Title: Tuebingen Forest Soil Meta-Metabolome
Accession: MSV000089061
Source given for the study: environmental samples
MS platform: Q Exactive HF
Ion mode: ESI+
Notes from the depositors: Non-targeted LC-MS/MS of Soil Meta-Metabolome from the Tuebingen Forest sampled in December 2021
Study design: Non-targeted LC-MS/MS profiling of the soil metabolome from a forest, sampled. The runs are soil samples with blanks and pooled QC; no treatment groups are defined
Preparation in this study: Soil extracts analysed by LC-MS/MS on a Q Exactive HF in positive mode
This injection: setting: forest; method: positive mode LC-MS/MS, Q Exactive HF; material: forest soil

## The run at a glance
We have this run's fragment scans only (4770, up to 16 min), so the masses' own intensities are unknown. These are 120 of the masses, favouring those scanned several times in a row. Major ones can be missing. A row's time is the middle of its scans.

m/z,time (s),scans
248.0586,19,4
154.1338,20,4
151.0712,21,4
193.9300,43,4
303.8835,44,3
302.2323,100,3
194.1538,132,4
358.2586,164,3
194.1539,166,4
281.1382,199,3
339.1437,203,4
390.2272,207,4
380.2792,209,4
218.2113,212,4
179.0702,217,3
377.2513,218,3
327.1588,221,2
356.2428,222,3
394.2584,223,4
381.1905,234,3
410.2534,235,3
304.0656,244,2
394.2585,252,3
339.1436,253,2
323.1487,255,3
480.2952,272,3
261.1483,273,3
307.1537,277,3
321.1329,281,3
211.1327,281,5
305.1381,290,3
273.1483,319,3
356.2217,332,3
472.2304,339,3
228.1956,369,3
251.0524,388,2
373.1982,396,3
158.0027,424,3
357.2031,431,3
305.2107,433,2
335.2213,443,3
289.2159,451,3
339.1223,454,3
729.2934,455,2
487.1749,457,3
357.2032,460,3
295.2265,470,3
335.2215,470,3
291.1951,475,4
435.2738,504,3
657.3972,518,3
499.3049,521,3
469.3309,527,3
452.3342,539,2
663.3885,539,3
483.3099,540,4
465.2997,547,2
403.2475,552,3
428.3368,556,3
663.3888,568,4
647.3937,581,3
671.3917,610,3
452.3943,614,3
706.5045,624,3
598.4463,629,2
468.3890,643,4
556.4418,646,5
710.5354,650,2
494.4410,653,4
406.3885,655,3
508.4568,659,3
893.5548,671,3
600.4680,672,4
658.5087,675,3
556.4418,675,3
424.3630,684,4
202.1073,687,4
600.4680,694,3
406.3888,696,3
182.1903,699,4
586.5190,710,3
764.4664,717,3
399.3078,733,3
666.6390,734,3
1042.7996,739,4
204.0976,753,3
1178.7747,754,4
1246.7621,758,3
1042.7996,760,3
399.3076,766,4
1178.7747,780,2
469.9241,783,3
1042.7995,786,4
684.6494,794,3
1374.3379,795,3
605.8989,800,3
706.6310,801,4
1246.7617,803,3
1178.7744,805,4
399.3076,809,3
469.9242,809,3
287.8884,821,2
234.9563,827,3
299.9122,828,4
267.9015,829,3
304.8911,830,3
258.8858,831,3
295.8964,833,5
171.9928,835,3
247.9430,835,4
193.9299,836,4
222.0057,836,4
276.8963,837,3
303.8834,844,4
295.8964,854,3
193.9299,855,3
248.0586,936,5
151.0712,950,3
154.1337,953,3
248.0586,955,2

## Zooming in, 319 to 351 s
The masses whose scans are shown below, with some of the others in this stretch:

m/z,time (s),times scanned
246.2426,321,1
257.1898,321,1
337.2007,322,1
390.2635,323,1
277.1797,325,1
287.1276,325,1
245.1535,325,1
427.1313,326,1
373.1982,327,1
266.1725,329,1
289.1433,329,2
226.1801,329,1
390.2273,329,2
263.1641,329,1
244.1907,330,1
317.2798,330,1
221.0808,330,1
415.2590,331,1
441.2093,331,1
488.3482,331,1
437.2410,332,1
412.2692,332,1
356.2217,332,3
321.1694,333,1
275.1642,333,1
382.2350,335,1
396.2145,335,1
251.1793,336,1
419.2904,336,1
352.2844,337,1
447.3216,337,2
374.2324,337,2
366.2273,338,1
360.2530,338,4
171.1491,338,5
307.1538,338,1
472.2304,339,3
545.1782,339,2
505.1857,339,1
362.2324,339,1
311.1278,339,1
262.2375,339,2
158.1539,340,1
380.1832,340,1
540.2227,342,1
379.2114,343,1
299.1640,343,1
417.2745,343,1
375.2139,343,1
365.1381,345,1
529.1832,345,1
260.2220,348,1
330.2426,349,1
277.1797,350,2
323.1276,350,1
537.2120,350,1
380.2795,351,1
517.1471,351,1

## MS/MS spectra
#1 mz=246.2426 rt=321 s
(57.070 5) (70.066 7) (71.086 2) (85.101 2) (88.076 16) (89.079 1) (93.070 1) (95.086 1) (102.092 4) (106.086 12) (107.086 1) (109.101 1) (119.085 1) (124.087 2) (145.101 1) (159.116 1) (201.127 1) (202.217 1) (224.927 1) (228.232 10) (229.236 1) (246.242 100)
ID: The ion is C14H32NO2+.
Assigned peaks:
246.242 precursor
228.232 C14H30NO+ (loss of H2O)
202.217 C12H28NO+ (loss of C2H4O)
109.101 C8H13+
107.086 C8H11+
95.086 C7H11+
93.070 C7H9+
85.101 C6H13+
71.086 C5H11+
57.070 C4H9+

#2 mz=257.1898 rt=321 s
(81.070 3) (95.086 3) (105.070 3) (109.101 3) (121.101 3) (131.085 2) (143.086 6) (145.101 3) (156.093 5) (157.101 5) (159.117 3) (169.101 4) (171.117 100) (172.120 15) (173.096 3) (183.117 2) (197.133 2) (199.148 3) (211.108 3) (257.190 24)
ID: The ion is C18H25O+.
Assigned peaks:
257.190 precursor
157.101 C12H13+
143.086 C11H11+

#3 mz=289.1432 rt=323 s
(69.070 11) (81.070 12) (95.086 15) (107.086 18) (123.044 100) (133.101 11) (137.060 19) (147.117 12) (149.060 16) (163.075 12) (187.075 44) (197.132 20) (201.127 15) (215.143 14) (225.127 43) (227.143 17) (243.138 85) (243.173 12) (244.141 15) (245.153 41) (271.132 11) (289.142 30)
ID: Likely formula C17H20O4 ([M+H]+, ion C17H21O4+).
Assigned peaks:
289.142 precursor
271.132 C17H19O3+ (loss of H2O)
245.153 C16H21O2+ (loss of CO2)
243.138 C16H19O2+ (loss of CH2O2)
227.143 C16H19O+ (loss of CH2O3)
225.127 C16H17O+ (loss of CH2O2 + H2O)
215.143 C15H19O+ (loss of C2H2O3)
201.127 C14H17O+ (loss of C3H4O3)
197.132 C15H17+ (loss of C2H4O4)
187.075 C12H11O2+
163.075 C10H11O2+
149.060 C9H9O2+
137.060 C8H9O2+
123.044 C7H7O2+
107.086 C8H11+
95.086 C7H11+
81.070 C6H9+
69.070 C5H9+

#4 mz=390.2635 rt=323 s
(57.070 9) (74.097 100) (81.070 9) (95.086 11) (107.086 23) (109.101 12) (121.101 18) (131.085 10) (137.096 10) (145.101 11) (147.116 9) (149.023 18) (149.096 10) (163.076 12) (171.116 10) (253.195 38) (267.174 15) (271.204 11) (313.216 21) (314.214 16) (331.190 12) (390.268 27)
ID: The ion is C23H36NO4+.
Assigned peaks:
390.268 precursor
331.190 C20H27O4+ (loss of C3H9N)
313.216 C21H29O2+ (loss of C2H7NO2)
253.195 C19H25+
163.076 C10H11O2+
149.023 C8H5O3+
137.096 C9H13O+
109.101 C8H13+
107.086 C8H11+
95.086 C7H11+
81.070 C6H9+
74.097 C4H12N+
57.070 C4H9+

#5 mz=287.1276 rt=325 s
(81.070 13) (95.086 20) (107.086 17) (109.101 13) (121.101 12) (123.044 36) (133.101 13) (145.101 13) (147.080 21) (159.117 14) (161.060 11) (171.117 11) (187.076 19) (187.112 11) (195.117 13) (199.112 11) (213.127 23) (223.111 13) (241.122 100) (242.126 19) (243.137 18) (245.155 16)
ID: Likely formula C17H18O4 ([M+H]+, ion C17H19O4+).
Assigned peaks:
243.137 C16H19O2+ (loss of CO2)
241.122 C16H17O2+ (loss of CH2O2)
223.111 C16H15O+ (loss of CH2O2 + H2O)
213.127 C15H17O+ (loss of C2H2O3)
199.112 C14H15O+ (loss of C3H4O3)
195.117 C15H15+ (loss of C2H4O4)
187.112 C13H15O+
187.076 C12H11O2+
161.060 C10H9O2+
147.080 C10H11O+
123.044 C7H7O2+
109.101 C8H13+
107.086 C8H11+
95.086 C7H11+
81.070 C6H9+

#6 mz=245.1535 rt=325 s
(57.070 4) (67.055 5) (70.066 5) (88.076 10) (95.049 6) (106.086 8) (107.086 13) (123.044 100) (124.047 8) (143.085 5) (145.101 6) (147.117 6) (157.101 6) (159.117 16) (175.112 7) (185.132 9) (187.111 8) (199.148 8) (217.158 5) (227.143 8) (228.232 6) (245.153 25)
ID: The ion is C16H21O2+.
Assigned peaks:
245.153 precursor
227.143 C16H19O+ (loss of H2O)
217.158 C15H21O+ (loss of CO)
199.148 C15H19+ (loss of CH2O2)
187.111 C13H15O+ (loss of C3H6O)
185.132 C14H17+ (loss of C2H4O2)
175.112 C12H15O+ (loss of C4H6O)
157.101 C12H13+ (loss of C4H8O2)
143.085 C11H11+
123.044 C7H7O2+
107.086 C8H11+
95.049 C6H7O+
67.055 C5H7+
57.070 C4H9+

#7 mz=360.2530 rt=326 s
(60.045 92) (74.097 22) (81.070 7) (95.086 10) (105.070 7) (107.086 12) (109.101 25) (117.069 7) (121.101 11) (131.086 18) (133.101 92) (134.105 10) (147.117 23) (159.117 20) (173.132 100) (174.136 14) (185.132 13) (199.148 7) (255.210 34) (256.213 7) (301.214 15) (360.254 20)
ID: Likely formula C22H33NO3 ([M+H]+, ion C22H34NO3+).
Assigned peaks:
360.254 precursor
255.210 C19H27+
199.148 C15H19+
185.132 C14H17+
117.069 C9H9+
109.101 C8H13+
107.086 C8H11+
105.070 C8H9+
95.086 C7H11+
81.070 C6H9+
74.097 C4H12N+
60.045 C2H6NO+

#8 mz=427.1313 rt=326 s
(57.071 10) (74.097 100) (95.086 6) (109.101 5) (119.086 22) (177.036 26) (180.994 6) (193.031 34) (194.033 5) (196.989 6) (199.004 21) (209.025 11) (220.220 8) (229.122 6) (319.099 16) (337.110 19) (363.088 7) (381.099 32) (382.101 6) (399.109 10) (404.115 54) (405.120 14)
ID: Low-mass fragments fit 119.086 C9H11+, 109.101 C8H13+.

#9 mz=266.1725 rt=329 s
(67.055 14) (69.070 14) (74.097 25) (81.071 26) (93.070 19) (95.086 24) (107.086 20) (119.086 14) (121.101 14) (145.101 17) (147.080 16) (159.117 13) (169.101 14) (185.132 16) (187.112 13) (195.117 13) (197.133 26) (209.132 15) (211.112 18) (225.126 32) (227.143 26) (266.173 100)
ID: The ion is C13H25NNaO3+. Another ion of the same compound would help confirm this.
Assigned peaks:
266.173 precursor
147.080 C10H11O+
119.086 C9H11+
107.086 C8H11+
95.086 C7H11+
93.070 C7H9+
81.071 C6H9+
74.097 C4H12N+
69.070 C5H9+
67.055 C5H7+

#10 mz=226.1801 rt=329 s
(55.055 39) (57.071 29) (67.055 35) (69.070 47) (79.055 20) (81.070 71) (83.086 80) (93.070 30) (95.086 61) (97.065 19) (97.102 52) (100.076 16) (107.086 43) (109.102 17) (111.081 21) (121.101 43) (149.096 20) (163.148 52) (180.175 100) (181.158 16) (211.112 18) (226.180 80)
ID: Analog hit: FA 13:1;O2 | [M+H-H2O]+ | delta -0.9840 | +HN -O. Ion formula C13H24NO2+. Most simply O replaced by NH (such as acid to amide), position undetermined. Treat the relationship as a lead only.
Assigned peaks:
226.180 precursor
181.158 C12H21O+ (loss of CH3NO)
180.175 C12H22N+ (loss of CH2O2)
163.148 C12H19+ (loss of CH5NO2)
111.081 C7H11O+
109.102 C8H13+
107.086 C8H11+
100.076 C5H10NO+
97.102 C7H13+
97.065 C6H9O+
95.086 C7H11+
93.070 C7H9+
83.086 C6H11+
81.070 C6H9+
79.055 C6H7+
69.070 C5H9+
67.055 C5H7+
57.071 C4H9+
55.055 C4H7+

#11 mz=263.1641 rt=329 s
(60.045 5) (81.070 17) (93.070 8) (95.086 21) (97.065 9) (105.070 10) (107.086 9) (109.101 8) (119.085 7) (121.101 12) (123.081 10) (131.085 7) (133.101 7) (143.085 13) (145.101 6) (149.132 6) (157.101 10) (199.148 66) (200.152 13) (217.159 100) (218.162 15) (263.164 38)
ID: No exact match. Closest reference: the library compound, C=C1CCC2C(C)(C(=O)O)CCCC2(C)C1CCC(=CCO)CO ([M+H-H2O]+ 319.2268), shifted by -56.0626 (-C4H8). That gives C16H23O3+. The formula is firmer than the structure.
Assigned peaks:
263.164 precursor
217.159 C15H21O+ (loss of CH2O2)
199.148 C15H19+ (loss of CH2O2 + H2O)
157.101 C12H13+
149.132 C11H17+
143.085 C11H11+
119.085 C9H11+
109.101 C8H13+
107.086 C8H11+
105.070 C8H9+
97.065 C6H9O+
95.086 C7H11+
93.070 C7H9+
81.070 C6H9+

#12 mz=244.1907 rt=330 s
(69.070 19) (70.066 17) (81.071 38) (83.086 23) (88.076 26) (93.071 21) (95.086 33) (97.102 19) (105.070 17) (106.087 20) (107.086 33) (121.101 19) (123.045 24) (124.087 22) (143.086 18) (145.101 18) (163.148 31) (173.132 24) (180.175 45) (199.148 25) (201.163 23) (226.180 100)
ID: The ion is C13H26NO3+.
Assigned peaks:
226.180 C13H24NO2+ (loss of H2O)
180.175 C12H22N+ (loss of CH2O2 + H2O)
163.148 C12H19+
123.045 C7H7O2+
107.086 C8H11+
105.070 C8H9+
97.102 C7H13+
95.086 C7H11+
93.071 C7H9+
83.086 C6H11+
81.071 C6H9+
69.070 C5H9+

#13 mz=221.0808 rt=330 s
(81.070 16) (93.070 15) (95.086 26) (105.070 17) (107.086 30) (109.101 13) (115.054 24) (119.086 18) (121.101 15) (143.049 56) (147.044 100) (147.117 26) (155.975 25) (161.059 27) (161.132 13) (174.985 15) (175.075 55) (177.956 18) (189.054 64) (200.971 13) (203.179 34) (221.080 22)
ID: The ion is C12H13O4+.
Assigned peaks:
221.080 precursor
189.054 C11H9O3+ (loss of CH4O)
175.075 C11H11O2+ (loss of CH2O2)
161.059 C10H9O2+ (loss of C2H4O2)
147.044 C9H7O2+ (loss of C3H6O2)
143.049 C10H7O+ (loss of C2H6O3)
119.086 C9H11+
115.054 C9H7+
107.086 C8H11+
105.070 C8H9+
93.070 C7H9+
81.070 C6H9+

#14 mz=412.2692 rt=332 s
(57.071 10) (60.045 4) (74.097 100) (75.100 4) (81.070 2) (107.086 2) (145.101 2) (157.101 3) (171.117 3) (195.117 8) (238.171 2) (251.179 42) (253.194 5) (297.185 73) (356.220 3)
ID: Ion formula probably C22H38NO6+. Another ion of the same compound would help confirm this.
Assigned peaks:
297.185 C20H25O2+
253.194 C19H25+
251.179 C19H23+
195.117 C15H15+
74.097 C4H12N+
60.045 C2H6NO+
57.071 C4H9+

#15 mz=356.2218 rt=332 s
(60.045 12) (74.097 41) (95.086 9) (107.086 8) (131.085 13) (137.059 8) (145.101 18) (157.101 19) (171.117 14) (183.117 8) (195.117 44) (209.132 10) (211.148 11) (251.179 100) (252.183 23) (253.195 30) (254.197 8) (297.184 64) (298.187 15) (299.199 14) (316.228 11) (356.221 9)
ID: The ion is C22H30NO3+.
Assigned peaks:
356.221 precursor
297.184 C20H25O2+ (loss of C2H5NO)
253.195 C19H25+
251.179 C19H23+
211.148 C16H19+
209.132 C16H17+
195.117 C15H15+
183.117 C14H15+
157.101 C12H13+
137.059 C8H9O2+
107.086 C8H11+
95.086 C7H11+
74.097 C4H12N+
60.045 C2H6NO+

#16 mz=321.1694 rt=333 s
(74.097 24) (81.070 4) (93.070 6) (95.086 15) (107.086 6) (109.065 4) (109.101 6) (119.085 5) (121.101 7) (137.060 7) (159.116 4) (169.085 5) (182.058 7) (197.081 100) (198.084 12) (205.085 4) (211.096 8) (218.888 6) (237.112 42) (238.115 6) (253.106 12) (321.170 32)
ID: Likely formula C18H24O5 ([M+H]+, ion C18H25O5+).
Assigned peaks:
321.170 precursor
253.106 C13H17O5+ (loss of C5H8)
237.112 C13H17O4+ (loss of C5H8O)
211.096 C11H15O4+
205.085 C12H13O3+
197.081 C10H13O4+
169.085 C9H13O3+
137.060 C8H9O2+
119.085 C9H11+
109.101 C8H13+
109.065 C7H9O+
107.086 C8H11+
95.086 C7H11+
93.070 C7H9+

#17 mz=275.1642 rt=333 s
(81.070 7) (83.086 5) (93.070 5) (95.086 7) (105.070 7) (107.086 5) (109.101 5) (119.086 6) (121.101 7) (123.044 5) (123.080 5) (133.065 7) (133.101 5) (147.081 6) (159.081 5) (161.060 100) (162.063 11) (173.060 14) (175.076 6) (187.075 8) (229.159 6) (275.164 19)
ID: The ion is C17H23O3+.
Assigned peaks:
275.164 precursor
229.159 C16H21O+ (loss of CH2O2)
187.075 C12H11O2+ (loss of C5H12O)
175.076 C11H11O2+
173.060 C11H9O2+
161.060 C10H9O2+
159.081 C11H11O+
147.081 C10H11O+
133.065 C9H9O+
123.080 C8H11O+
123.044 C7H7O2+
119.086 C9H11+
109.101 C8H13+
107.086 C8H11+
105.070 C8H9+
95.086 C7H11+
93.070 C7H9+
83.086 C6H11+
81.070 C6H9+

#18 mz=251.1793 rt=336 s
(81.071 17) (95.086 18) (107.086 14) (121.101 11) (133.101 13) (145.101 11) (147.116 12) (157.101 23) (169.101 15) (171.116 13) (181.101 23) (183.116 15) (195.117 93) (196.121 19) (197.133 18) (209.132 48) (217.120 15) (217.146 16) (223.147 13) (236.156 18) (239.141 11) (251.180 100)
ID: The ion is C19H23+.
Assigned peaks:
251.180 precursor
236.156 C18H20+•
209.132 C16H17+ (loss of C3H6)
197.133 C15H17+ (loss of C4H6)
195.117 C15H15+ (loss of C4H8)
183.116 C14H15+ (loss of C5H8)
181.101 C14H13+ (loss of C5H10)
169.101 C13H13+ (loss of C6H10)
157.101 C12H13+ (loss of C7H10)
107.086 C8H11+
95.086 C7H11+
81.071 C6H9+

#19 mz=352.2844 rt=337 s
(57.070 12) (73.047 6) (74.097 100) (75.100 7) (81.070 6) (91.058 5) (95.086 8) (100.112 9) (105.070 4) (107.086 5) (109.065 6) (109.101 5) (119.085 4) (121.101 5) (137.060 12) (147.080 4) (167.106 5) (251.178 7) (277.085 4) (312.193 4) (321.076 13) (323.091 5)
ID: The ion is C21H38NO3+.
Assigned peaks:
167.106 C10H15O2+
147.080 C10H11O+
137.060 C8H9O2+
119.085 C9H11+
109.101 C8H13+
109.065 C7H9O+
107.086 C8H11+
105.070 C8H9+
95.086 C7H11+
81.070 C6H9+
57.070 C4H9+

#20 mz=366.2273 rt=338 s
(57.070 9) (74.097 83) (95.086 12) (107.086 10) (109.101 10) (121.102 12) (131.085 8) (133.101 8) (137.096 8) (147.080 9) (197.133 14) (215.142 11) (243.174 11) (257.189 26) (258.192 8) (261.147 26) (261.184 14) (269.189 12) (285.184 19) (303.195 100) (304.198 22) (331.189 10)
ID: The ion is C20H32NO5+.
Assigned peaks:
303.195 C19H27O3+ (loss of CH5NO2)
285.184 C19H25O2+
269.189 C19H25O+
257.189 C18H25O+
243.174 C17H23O+
197.133 C15H17+
147.080 C10H11O+
137.096 C9H13O+
109.101 C8H13+
107.086 C8H11+
95.086 C7H11+
57.070 C4H9+

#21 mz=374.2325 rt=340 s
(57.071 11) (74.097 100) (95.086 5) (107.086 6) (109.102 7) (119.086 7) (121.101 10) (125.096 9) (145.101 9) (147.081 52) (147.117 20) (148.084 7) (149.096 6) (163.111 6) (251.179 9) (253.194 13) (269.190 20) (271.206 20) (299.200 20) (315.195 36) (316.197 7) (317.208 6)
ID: The ion is C22H32NO4+.
Assigned peaks:
315.195 C20H27O3+ (loss of C2H5NO)
299.200 C20H27O2+ (loss of C2H5NO2)
271.206 C19H27O+
269.190 C19H25O+
251.179 C19H23+
163.111 C11H15O+
147.081 C10H11O+
125.096 C8H13O+
119.086 C9H11+
109.102 C8H13+
107.086 C8H11+
95.086 C7H11+
74.097 C4H12N+
57.071 C4H9+

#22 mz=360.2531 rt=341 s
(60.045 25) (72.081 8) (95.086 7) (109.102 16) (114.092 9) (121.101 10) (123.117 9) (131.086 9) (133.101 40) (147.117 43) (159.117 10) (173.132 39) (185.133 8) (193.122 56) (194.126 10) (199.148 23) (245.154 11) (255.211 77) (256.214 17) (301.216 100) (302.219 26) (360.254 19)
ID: Likely formula C22H33NO3 ([M+H]+, ion C22H34NO3+). Likely class: Prenol lipids.
Assigned peaks:
360.254 precursor
301.216 C20H29O2+ (loss of C2H5NO)
255.211 C19H27+
245.154 C16H21O2+
199.148 C15H19+
193.122 C12H17O2+
185.133 C14H17+
123.117 C9H15+
114.092 C6H12NO+
109.102 C8H13+
95.086 C7H11+
72.081 C4H10N+
60.045 C2H6NO+

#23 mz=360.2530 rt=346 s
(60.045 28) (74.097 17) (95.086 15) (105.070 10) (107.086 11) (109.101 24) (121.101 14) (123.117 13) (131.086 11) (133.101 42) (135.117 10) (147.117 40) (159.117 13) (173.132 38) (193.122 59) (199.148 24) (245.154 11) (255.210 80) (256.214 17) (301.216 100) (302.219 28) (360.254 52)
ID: Likely formula C22H33NO3 ([M+H]+, ion C22H34NO3+).
Assigned peaks:
360.254 precursor
301.216 C20H29O2+ (loss of C2H5NO)
255.210 C19H27+
245.154 C16H21O2+
199.148 C15H19+
193.122 C12H17O2+
123.117 C9H15+
109.101 C8H13+
107.086 C8H11+
105.070 C8H9+
95.086 C7H11+
74.097 C4H12N+
60.045 C2H6NO+

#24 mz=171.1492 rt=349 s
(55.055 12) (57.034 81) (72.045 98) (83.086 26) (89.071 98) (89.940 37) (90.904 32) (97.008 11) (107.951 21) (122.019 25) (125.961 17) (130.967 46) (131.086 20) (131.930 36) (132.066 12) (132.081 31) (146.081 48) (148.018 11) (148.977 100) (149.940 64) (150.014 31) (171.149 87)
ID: Likely formula C9H18N2O ([M+H]+, ion C9H19N2O+). Some main peaks are unassigned, so the spectrum may be mixed.

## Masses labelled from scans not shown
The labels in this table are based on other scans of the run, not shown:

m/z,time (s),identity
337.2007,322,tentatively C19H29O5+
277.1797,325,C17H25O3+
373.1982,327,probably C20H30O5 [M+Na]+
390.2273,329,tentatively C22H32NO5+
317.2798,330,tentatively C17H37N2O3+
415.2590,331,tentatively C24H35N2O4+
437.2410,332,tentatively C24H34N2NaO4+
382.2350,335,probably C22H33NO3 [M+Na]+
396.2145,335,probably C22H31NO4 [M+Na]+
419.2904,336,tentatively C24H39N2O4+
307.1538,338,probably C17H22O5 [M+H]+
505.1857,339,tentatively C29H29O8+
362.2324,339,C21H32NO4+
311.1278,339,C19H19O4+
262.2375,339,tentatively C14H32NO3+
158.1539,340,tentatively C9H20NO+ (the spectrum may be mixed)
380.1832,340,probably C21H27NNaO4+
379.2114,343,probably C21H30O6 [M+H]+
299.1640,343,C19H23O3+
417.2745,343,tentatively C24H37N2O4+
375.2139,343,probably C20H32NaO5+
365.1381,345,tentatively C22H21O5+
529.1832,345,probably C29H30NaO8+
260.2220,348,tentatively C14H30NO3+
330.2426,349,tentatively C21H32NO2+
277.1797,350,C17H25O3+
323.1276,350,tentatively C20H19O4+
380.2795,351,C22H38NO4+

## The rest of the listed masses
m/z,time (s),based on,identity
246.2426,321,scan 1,C14H32NO2+
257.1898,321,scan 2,C18H25O+
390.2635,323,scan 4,C23H36NO4+
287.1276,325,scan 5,probably C17H18O4 [M+H]+
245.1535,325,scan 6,C16H21O2+
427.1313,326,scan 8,no label
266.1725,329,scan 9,probably C13H25NNaO3+
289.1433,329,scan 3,probably C17H20O4 [M+H]+
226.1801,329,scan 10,C13H24NO2+
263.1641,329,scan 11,C16H23O3+
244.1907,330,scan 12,C13H26NO3+
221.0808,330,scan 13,C12H13O4+
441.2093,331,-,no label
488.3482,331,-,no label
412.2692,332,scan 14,tentatively C22H38NO6+
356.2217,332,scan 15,C22H30NO3+
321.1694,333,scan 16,probably C18H24O5 [M+H]+
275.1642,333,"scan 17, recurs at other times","C17H23O3+ (perhaps background, or a peak's tail)"
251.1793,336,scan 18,C19H23+
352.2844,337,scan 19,C21H38NO3+
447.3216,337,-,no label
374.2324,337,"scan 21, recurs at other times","C22H32NO4+ (perhaps background, or a peak's tail)"
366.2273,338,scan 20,C20H32NO5+
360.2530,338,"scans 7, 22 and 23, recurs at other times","probably C22H33NO3 [M+H]+ (perhaps background, or a peak's tail)"
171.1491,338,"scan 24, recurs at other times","probably C9H18N2O [M+H]+ (the spectrum may be mixed) (perhaps background, or a peak's tail)"
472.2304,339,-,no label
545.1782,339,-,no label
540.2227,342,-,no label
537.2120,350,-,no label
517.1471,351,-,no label